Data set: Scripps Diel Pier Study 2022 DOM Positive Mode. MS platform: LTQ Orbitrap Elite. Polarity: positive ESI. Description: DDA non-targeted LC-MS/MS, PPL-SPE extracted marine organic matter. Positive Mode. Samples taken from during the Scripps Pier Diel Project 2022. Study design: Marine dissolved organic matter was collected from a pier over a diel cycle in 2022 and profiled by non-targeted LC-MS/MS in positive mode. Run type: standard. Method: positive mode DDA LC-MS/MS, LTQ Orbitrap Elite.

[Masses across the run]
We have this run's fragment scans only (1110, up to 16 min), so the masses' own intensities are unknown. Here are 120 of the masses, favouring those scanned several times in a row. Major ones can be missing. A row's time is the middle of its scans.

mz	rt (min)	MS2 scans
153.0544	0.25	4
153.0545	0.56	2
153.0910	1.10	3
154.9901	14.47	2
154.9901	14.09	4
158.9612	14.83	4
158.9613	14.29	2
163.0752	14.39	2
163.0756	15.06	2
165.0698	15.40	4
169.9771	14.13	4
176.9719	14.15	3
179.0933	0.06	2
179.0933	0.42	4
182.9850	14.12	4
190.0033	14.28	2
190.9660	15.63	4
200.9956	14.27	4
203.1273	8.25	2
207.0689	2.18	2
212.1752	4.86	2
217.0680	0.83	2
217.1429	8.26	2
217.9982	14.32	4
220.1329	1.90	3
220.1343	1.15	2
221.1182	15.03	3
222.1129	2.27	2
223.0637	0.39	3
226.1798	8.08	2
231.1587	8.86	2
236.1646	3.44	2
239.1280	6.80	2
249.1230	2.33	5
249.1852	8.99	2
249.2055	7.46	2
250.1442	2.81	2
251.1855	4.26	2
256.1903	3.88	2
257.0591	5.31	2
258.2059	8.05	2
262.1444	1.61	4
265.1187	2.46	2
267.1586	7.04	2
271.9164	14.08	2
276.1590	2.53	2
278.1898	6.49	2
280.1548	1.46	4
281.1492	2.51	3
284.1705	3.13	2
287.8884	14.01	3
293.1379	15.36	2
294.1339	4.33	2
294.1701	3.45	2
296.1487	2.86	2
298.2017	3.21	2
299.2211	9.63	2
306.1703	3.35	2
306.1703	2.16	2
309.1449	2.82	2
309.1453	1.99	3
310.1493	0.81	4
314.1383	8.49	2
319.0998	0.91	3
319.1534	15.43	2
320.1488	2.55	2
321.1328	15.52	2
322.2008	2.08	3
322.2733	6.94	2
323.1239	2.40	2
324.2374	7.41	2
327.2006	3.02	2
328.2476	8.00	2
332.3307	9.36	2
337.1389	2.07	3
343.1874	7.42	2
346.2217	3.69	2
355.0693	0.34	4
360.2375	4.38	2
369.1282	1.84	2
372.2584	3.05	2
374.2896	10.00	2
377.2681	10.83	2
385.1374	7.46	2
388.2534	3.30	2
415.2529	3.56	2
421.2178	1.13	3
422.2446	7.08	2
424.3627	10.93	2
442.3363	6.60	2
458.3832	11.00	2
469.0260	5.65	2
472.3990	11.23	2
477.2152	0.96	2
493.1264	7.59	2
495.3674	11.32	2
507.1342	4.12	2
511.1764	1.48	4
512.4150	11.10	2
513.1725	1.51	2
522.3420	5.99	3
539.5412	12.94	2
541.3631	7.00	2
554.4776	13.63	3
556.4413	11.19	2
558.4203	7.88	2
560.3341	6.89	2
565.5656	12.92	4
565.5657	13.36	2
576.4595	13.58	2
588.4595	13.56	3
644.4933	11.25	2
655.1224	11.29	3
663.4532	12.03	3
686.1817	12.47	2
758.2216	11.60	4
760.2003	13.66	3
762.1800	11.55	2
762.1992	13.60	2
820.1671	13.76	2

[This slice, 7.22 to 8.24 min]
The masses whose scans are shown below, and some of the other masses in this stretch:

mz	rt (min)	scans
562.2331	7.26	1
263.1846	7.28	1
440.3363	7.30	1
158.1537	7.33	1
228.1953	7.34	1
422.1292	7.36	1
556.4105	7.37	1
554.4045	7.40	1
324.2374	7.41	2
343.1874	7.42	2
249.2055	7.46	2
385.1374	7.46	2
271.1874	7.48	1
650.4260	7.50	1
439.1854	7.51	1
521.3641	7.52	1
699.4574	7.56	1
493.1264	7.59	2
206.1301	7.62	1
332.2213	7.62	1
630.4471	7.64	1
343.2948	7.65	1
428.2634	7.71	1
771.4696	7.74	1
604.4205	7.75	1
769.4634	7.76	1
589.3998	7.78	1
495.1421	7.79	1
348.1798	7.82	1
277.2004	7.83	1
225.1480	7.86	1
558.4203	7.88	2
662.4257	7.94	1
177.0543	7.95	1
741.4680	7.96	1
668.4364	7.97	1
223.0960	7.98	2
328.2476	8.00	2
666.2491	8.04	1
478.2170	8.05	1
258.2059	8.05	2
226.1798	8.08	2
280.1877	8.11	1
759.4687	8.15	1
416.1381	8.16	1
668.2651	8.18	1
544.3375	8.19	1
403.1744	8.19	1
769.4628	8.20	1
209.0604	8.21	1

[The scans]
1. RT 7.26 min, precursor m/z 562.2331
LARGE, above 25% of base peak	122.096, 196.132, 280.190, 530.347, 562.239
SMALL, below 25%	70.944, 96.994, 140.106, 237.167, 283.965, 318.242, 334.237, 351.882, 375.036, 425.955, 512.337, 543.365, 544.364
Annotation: By mass alone: 140.106 C8H14NO+, 122.096 C8H12N+. No confident formula. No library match.

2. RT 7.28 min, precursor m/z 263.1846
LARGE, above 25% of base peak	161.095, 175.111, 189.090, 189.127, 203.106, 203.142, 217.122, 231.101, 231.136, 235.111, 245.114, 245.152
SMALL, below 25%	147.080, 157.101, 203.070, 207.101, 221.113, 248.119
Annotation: No confident formula. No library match.

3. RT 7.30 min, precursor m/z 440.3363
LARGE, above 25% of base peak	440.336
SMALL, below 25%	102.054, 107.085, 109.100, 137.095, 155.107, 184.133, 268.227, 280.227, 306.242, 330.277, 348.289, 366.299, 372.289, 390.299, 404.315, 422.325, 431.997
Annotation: The ion is C25H46NO5+.
Fragment ions:
- 102.054: C4H8NO2+
- 107.085: C8H11+
- 109.100: C8H13+
- 137.095: C9H13O+
- 184.133: C10H18NO2+
- 268.227: C16H30NO2+
- 280.227: C17H30NO2+
- 306.242: C19H32NO2+
- 330.277: C22H36NO+
- 348.289: C22H38NO2+ (loss of C3H8O3)
- 366.299: C22H40NO3+ (loss of C3H6O2)
- 372.289: C24H38NO2+
- 390.299: C24H40NO3+
- 404.315: C25H42NO3+ (loss of 2 H2O)
- 422.325: C25H44NO4+ (loss of H2O)
- 440.336: C25H46NO5+ (precursor)

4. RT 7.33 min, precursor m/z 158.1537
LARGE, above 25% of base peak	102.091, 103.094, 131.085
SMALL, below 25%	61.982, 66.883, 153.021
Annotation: Ion C9H20NO+, likely [M+H]+ of C9H19NO; structure open. Much of the strong signal is not assigned to this ion.

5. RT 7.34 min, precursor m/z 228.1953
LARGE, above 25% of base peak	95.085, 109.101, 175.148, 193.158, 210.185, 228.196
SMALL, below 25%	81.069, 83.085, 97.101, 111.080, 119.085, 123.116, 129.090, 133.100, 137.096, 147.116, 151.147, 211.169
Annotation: The ion is C13H26NO2+.
Fragment ions:
- 81.069: C6H9+
- 83.085: C6H11+
- 95.085: C7H11+
- 97.101: C7H13+
- 109.101: C8H13+
- 111.080: C7H11O+
- 119.085: C9H11+
- 123.116: C9H15+
- 129.090: C7H13O2+ (loss of C6H13N)
- 133.100: C10H13+
- 147.116: C11H15+
- 151.147: C11H19+ (loss of C2H7NO2)
- 175.148: C13H19+ (loss of 2 H2O + NH3)
- 193.158: C13H21O+ (loss of H2O + NH3)
- 210.185: C13H24NO+ (loss of H2O)
- 211.169: C13H23O2+ (loss of NH3)
- 228.196: C13H26NO2+ (precursor)

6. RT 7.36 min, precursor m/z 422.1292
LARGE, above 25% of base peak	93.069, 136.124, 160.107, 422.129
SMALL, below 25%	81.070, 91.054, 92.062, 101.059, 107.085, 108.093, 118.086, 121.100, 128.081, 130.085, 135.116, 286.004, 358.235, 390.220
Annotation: By mass alone: 160.107 C6H14N3O2+, 121.100 C9H13+, 93.069 C7H9+. No confident formula. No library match.

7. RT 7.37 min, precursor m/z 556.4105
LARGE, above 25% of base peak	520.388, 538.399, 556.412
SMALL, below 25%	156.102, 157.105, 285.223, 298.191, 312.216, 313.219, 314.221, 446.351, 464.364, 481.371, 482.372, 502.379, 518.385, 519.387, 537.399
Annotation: Tentative composition C31H56NO7+. The selected precursor is its M+2 isotope peak.

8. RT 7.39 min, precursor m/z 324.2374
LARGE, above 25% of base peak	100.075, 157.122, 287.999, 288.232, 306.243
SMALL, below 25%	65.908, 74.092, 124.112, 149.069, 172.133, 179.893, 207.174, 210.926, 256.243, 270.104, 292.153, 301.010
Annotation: Tentative composition C15H34NO6+.

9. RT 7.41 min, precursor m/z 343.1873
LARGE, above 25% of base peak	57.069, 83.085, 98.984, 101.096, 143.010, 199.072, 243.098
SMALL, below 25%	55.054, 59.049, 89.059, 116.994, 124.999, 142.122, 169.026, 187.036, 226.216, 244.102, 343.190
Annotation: [M+H]+ of C14H31O7P; best candidate, uncertain: bis(2-butoxyethyl) 2-hydroxyethyl phosphate, CCCCOCCOP(=O)(OCCO)OCCOCCCC.
Candidates for C14H31O7P [M+H]+, with the chance of each:
- 62% bis(2-butoxyethyl) 2-hydroxyethyl phosphate, CCCCOCCOP(=O)(OCCO)OCCOCCCC
- 5% CCCCOCCOCCOP(=O)(O)OCCOCCCC (in silico)
- 33% not listed
Fragment ions:
- 55.054: C4H7+
- 57.069: C4H9+
- 83.085: C6H11+
- 89.059: C4H9O2+
- 98.984: H4O4P+
- 101.096: C6H13O+
- 124.999: C2H6O4P+
- 143.010: C2H8O5P+
- 169.026: C4H10O5P+
- 187.036: C4H12O6P+
- 199.072: C6H16O5P+
- 243.098: C8H20O6P+
- 343.190: C14H32O7P+ (precursor)

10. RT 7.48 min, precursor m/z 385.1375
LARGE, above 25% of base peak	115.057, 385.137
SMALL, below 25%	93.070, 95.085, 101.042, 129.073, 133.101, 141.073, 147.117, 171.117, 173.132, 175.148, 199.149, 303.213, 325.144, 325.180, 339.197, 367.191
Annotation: By mass alone: 173.132 C13H17+, 133.101 C10H13+, 93.070 C7H9+. No confident formula. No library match.

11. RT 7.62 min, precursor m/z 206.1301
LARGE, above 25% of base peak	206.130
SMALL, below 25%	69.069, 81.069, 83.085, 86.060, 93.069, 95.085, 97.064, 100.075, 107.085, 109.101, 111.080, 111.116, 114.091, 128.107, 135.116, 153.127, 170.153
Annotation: Tentative composition C10H21ClNO+.
Fragment ions:
- 69.069: C5H9+
- 81.069: C6H9+
- 83.085: C6H11+
- 86.060: C4H8NO+
- 93.069: C7H9+
- 95.085: C7H11+
- 97.064: C6H9O+
- 100.075: C5H10NO+
- 107.085: C8H11+
- 109.101: C8H13+
- 111.080: C7H11O+
- 111.116: C8H15+ (loss of C2H6ClNO)
- 114.091: C6H12NO+ (loss of C4H9Cl)
- 128.107: C7H14NO+ (loss of C3H7Cl)
- 170.153: C10H20NO+ (loss of HCl)
- 206.130: C10H21ClNO+ (precursor)

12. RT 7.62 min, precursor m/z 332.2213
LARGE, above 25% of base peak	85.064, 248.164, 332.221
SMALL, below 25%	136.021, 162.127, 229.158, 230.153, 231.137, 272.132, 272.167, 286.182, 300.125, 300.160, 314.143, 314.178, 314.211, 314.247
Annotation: The ion is C20H30NO3+.
Fragment ions:
- 85.064: C5H9O+
- 229.158: C16H21O+
- 230.153: C15H20NO+
- 248.164: C15H22NO2+ (loss of C5H8O)
- 314.211: C20H28NO2+ (loss of H2O)
- 332.221: C20H30NO3+ (precursor)

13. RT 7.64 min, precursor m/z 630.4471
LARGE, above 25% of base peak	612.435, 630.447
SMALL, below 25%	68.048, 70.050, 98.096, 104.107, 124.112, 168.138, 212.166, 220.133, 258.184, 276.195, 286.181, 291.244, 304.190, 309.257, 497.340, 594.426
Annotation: The ion is C36H60N3O6+.
Fragment ions:
- 98.096: C6H12N+
- 104.107: C5H14NO+
- 124.112: C8H14N+
- 168.138: C10H18NO+
- 258.184: C17H24NO+
- 276.195: C17H26NO2+
- 304.190: C18H26NO3+
- 309.257: C23H33+
- 497.340: C35H45O2+
- 594.426: C36H56N3O4+ (loss of 2 H2O)
- 612.435: C36H58N3O5+ (loss of H2O)
- 630.447: C36H60N3O6+ (precursor)

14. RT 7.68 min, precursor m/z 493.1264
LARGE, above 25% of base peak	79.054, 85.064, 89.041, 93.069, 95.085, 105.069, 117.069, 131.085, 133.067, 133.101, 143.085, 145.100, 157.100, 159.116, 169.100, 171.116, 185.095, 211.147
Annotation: By mass alone: 171.116 C13H15+, 169.100 C13H13+, 159.116 C12H15+, 157.100 C12H13+, 145.100 C11H13+, 143.085 C11H11+, 133.101 C10H13+, 131.085 C10H11+, 117.069 C9H9+, 105.069 C8H9+, 95.085 C7H11+, 93.069 C7H9+, 85.064 C5H9O+, 79.054 C6H7+. Ranked ion formulas (unconfirmed): C30H21O7+ 0.30; C22H25N2O9S+ 0.15. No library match.

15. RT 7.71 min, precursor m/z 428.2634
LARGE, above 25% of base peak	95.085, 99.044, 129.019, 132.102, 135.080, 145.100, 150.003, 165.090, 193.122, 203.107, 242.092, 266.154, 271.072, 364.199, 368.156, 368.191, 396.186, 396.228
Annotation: The ion is C22H38NO7+.
Fragment ions:
- 95.085: C7H11+
- 99.044: C5H7O2+
- 135.080: C9H11O+
- 145.100: C11H13+
- 150.003: C3H4NO6+
- 165.090: C10H13O2+
- 193.122: C12H17O2+

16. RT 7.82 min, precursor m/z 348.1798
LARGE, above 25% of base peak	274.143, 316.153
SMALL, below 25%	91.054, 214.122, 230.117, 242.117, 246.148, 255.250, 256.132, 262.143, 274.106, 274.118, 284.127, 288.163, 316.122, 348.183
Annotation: The ion is C19H26NO5+.
Fragment ions:
- 214.122: C14H16NO+
- 242.117: C15H16NO2+
- 246.148: C15H20NO2+
- 262.143: C15H20NO3+ (loss of C4H6O2)
- 274.143: C16H20NO3+ (loss of C3H6O2)
- 284.127: C17H18NO3+
- 316.153: C18H22NO4+ (loss of CH4O)
- 348.183: C19H26NO5+ (precursor)

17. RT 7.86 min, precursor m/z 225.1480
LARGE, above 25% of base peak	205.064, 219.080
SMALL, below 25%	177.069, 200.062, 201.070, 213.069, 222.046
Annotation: Tentative composition C13H21O3+. This spectrum alone may not be enough to confirm it.

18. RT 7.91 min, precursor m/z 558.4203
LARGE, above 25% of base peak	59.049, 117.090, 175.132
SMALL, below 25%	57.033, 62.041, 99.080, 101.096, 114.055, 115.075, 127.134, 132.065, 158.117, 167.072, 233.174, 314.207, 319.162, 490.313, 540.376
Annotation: PPG (9), CC(O)COC(C)COC(C)COC(C)COC(C)COC(C)COC(C)COC(C)COC(C)CO; C27H56O10, [M+NH4]+. No standard was run.
Candidates for C27H56O10 [M+NH4]+, with the chance of each:
- 90% PPG (9), CC(O)COC(C)COC(C)COC(C)COC(C)COC(C)COC(C)COC(C)COC(C)CO
- 10% not listed
Fragment ions:
- 57.033: C3H5O+
- 59.049: C3H7O+
- 99.080: C6H11O+
- 101.096: C6H13O+
- 115.075: C6H11O2+
- 117.090: C6H13O2+
- 175.132: C9H19O3+
- 233.174: C12H25O4+

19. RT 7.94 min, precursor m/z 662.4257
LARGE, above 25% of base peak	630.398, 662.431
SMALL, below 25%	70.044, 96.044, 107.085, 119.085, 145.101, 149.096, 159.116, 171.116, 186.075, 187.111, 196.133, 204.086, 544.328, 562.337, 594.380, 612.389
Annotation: Tentative composition C37H60NO9+.
Fragment ions:
- 96.044: C5H6NO+
- 186.075: C8H12NO4+
- 204.086: C8H14NO5+
- 562.337: C31H48NO8+
- 612.389: C36H54NO7+
- 630.398: C36H56NO8+ (loss of CH4O)
- 662.431: C37H60NO9+ (precursor)

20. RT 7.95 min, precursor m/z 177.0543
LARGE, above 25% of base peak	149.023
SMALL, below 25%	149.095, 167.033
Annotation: The ion is C10H9O3+.
Candidates, with the chance of each:
- 29% Monoethyl phthalate, CCOC(=O)c1ccccc1C(=O)O as [M+H-H2O]+
- 6% 3,4-dihydro-2-benzoxepine-1,5-dione, O=C1CCOC(=O)c2ccccc21 as [M+H]+
- 65% not listed
Fragment ions:
- 149.023: C8H5O3+ (loss of C2H4)

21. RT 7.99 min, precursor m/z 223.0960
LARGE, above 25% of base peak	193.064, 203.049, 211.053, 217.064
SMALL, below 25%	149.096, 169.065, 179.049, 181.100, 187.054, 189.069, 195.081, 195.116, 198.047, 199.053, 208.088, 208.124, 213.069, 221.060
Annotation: By mass alone: 149.096 C10H13O+. No confident formula. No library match.

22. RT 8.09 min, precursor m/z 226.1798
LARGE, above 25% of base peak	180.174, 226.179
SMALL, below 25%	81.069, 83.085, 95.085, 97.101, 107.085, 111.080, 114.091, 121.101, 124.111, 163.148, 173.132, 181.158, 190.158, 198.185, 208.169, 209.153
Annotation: The ion is C13H24NO2+.
Fragment ions:
- 81.069: C6H9+
- 83.085: C6H11+
- 95.085: C7H11+
- 97.101: C7H13+
- 107.085: C8H11+
- 111.080: C7H11O+
- 114.091: C6H12NO+
- 121.101: C9H13+
- 124.111: C8H14N+
- 163.148: C12H19+ (loss of CH5NO2)
- 173.132: C13H17+ (loss of 2 H2O + NH3)
- 180.174: C12H22N+ (loss of CH2O2)
- 181.158: C12H21O+ (loss of CH3NO)
- 190.158: C13H20N+ (loss of 2 H2O)
- 198.185: C12H24NO+ (loss of CO)
- 208.169: C13H22NO+ (loss of H2O)
- 209.153: C13H21O2+ (loss of NH3)
- 226.179: C13H24NO2+ (precursor)

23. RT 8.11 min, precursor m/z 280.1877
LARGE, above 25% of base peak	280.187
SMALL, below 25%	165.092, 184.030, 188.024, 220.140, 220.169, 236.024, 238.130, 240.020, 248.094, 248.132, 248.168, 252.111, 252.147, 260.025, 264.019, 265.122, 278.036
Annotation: The ion is C14H27NNaO3+. Another ion of the same compound would help confirm this.

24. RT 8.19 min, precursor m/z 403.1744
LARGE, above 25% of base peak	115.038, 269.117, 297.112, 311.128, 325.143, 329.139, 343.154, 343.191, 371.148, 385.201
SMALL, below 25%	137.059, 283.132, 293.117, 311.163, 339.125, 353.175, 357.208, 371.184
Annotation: Neutral losses: CH4O to 371.148. By mass alone: 115.038 C5H7O3+. No confident formula. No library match.

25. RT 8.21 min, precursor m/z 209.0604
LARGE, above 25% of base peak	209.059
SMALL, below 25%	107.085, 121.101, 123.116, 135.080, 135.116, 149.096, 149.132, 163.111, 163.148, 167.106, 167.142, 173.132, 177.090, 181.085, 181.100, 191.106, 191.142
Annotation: By mass alone: 135.080 C9H11O+. No confident formula. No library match.

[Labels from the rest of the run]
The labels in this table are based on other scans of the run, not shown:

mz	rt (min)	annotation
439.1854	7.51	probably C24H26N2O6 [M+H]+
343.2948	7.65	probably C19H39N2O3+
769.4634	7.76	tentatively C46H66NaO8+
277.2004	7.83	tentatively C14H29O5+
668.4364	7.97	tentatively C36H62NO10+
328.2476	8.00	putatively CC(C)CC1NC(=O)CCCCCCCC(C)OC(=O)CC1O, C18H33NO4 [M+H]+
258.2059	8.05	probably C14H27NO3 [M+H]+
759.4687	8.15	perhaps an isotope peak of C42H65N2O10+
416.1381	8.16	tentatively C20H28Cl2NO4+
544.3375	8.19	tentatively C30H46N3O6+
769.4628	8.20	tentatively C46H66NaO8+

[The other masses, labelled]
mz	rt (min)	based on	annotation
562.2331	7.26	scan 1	unknown
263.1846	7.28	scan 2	unknown
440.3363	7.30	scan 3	C25H46NO5+
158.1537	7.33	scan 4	probably C9H19NO [M+H]+ (the spectrum may be mixed)
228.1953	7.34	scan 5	C13H26NO2+
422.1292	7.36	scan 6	unknown
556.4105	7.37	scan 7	perhaps an isotope peak of C31H56NO7+
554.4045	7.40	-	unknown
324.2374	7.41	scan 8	tentatively C15H34NO6+
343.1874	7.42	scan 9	tentatively bis(2-butoxyethyl) 2-hydroxyethyl phosphate, C14H31O7P [M+H]+, usually a lab contaminant
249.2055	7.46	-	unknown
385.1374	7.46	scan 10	unknown
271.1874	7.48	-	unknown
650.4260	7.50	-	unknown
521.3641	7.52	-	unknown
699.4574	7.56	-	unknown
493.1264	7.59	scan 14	unknown
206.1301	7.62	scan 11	tentatively C10H21ClNO+
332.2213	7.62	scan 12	C20H30NO3+
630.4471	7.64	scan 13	C36H60N3O6+
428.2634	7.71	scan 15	C22H38NO7+
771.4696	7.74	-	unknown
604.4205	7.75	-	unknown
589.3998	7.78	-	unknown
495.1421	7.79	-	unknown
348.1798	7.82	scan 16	C19H26NO5+
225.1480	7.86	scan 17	tentatively C13H21O3+
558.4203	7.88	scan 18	PPG (9), C27H56O10 [M+NH4]+, usually a lab contaminant
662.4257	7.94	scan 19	tentatively C37H60NO9+
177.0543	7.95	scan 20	C10H9O3+
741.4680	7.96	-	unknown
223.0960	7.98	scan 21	unknown
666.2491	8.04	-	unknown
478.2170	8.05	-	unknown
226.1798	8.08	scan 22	C13H24NO2+
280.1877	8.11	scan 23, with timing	probably [M+Na]+ of the molecule that gives 258.2059 (C14H27NO3)
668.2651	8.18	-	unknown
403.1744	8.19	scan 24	unknown
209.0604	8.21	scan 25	unknown

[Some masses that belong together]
- At 8.05 min, 2 masses probably come from one molecule, C14H27NO3: 258.2059 [M+H]+ and 280.1877 [M+Na]+.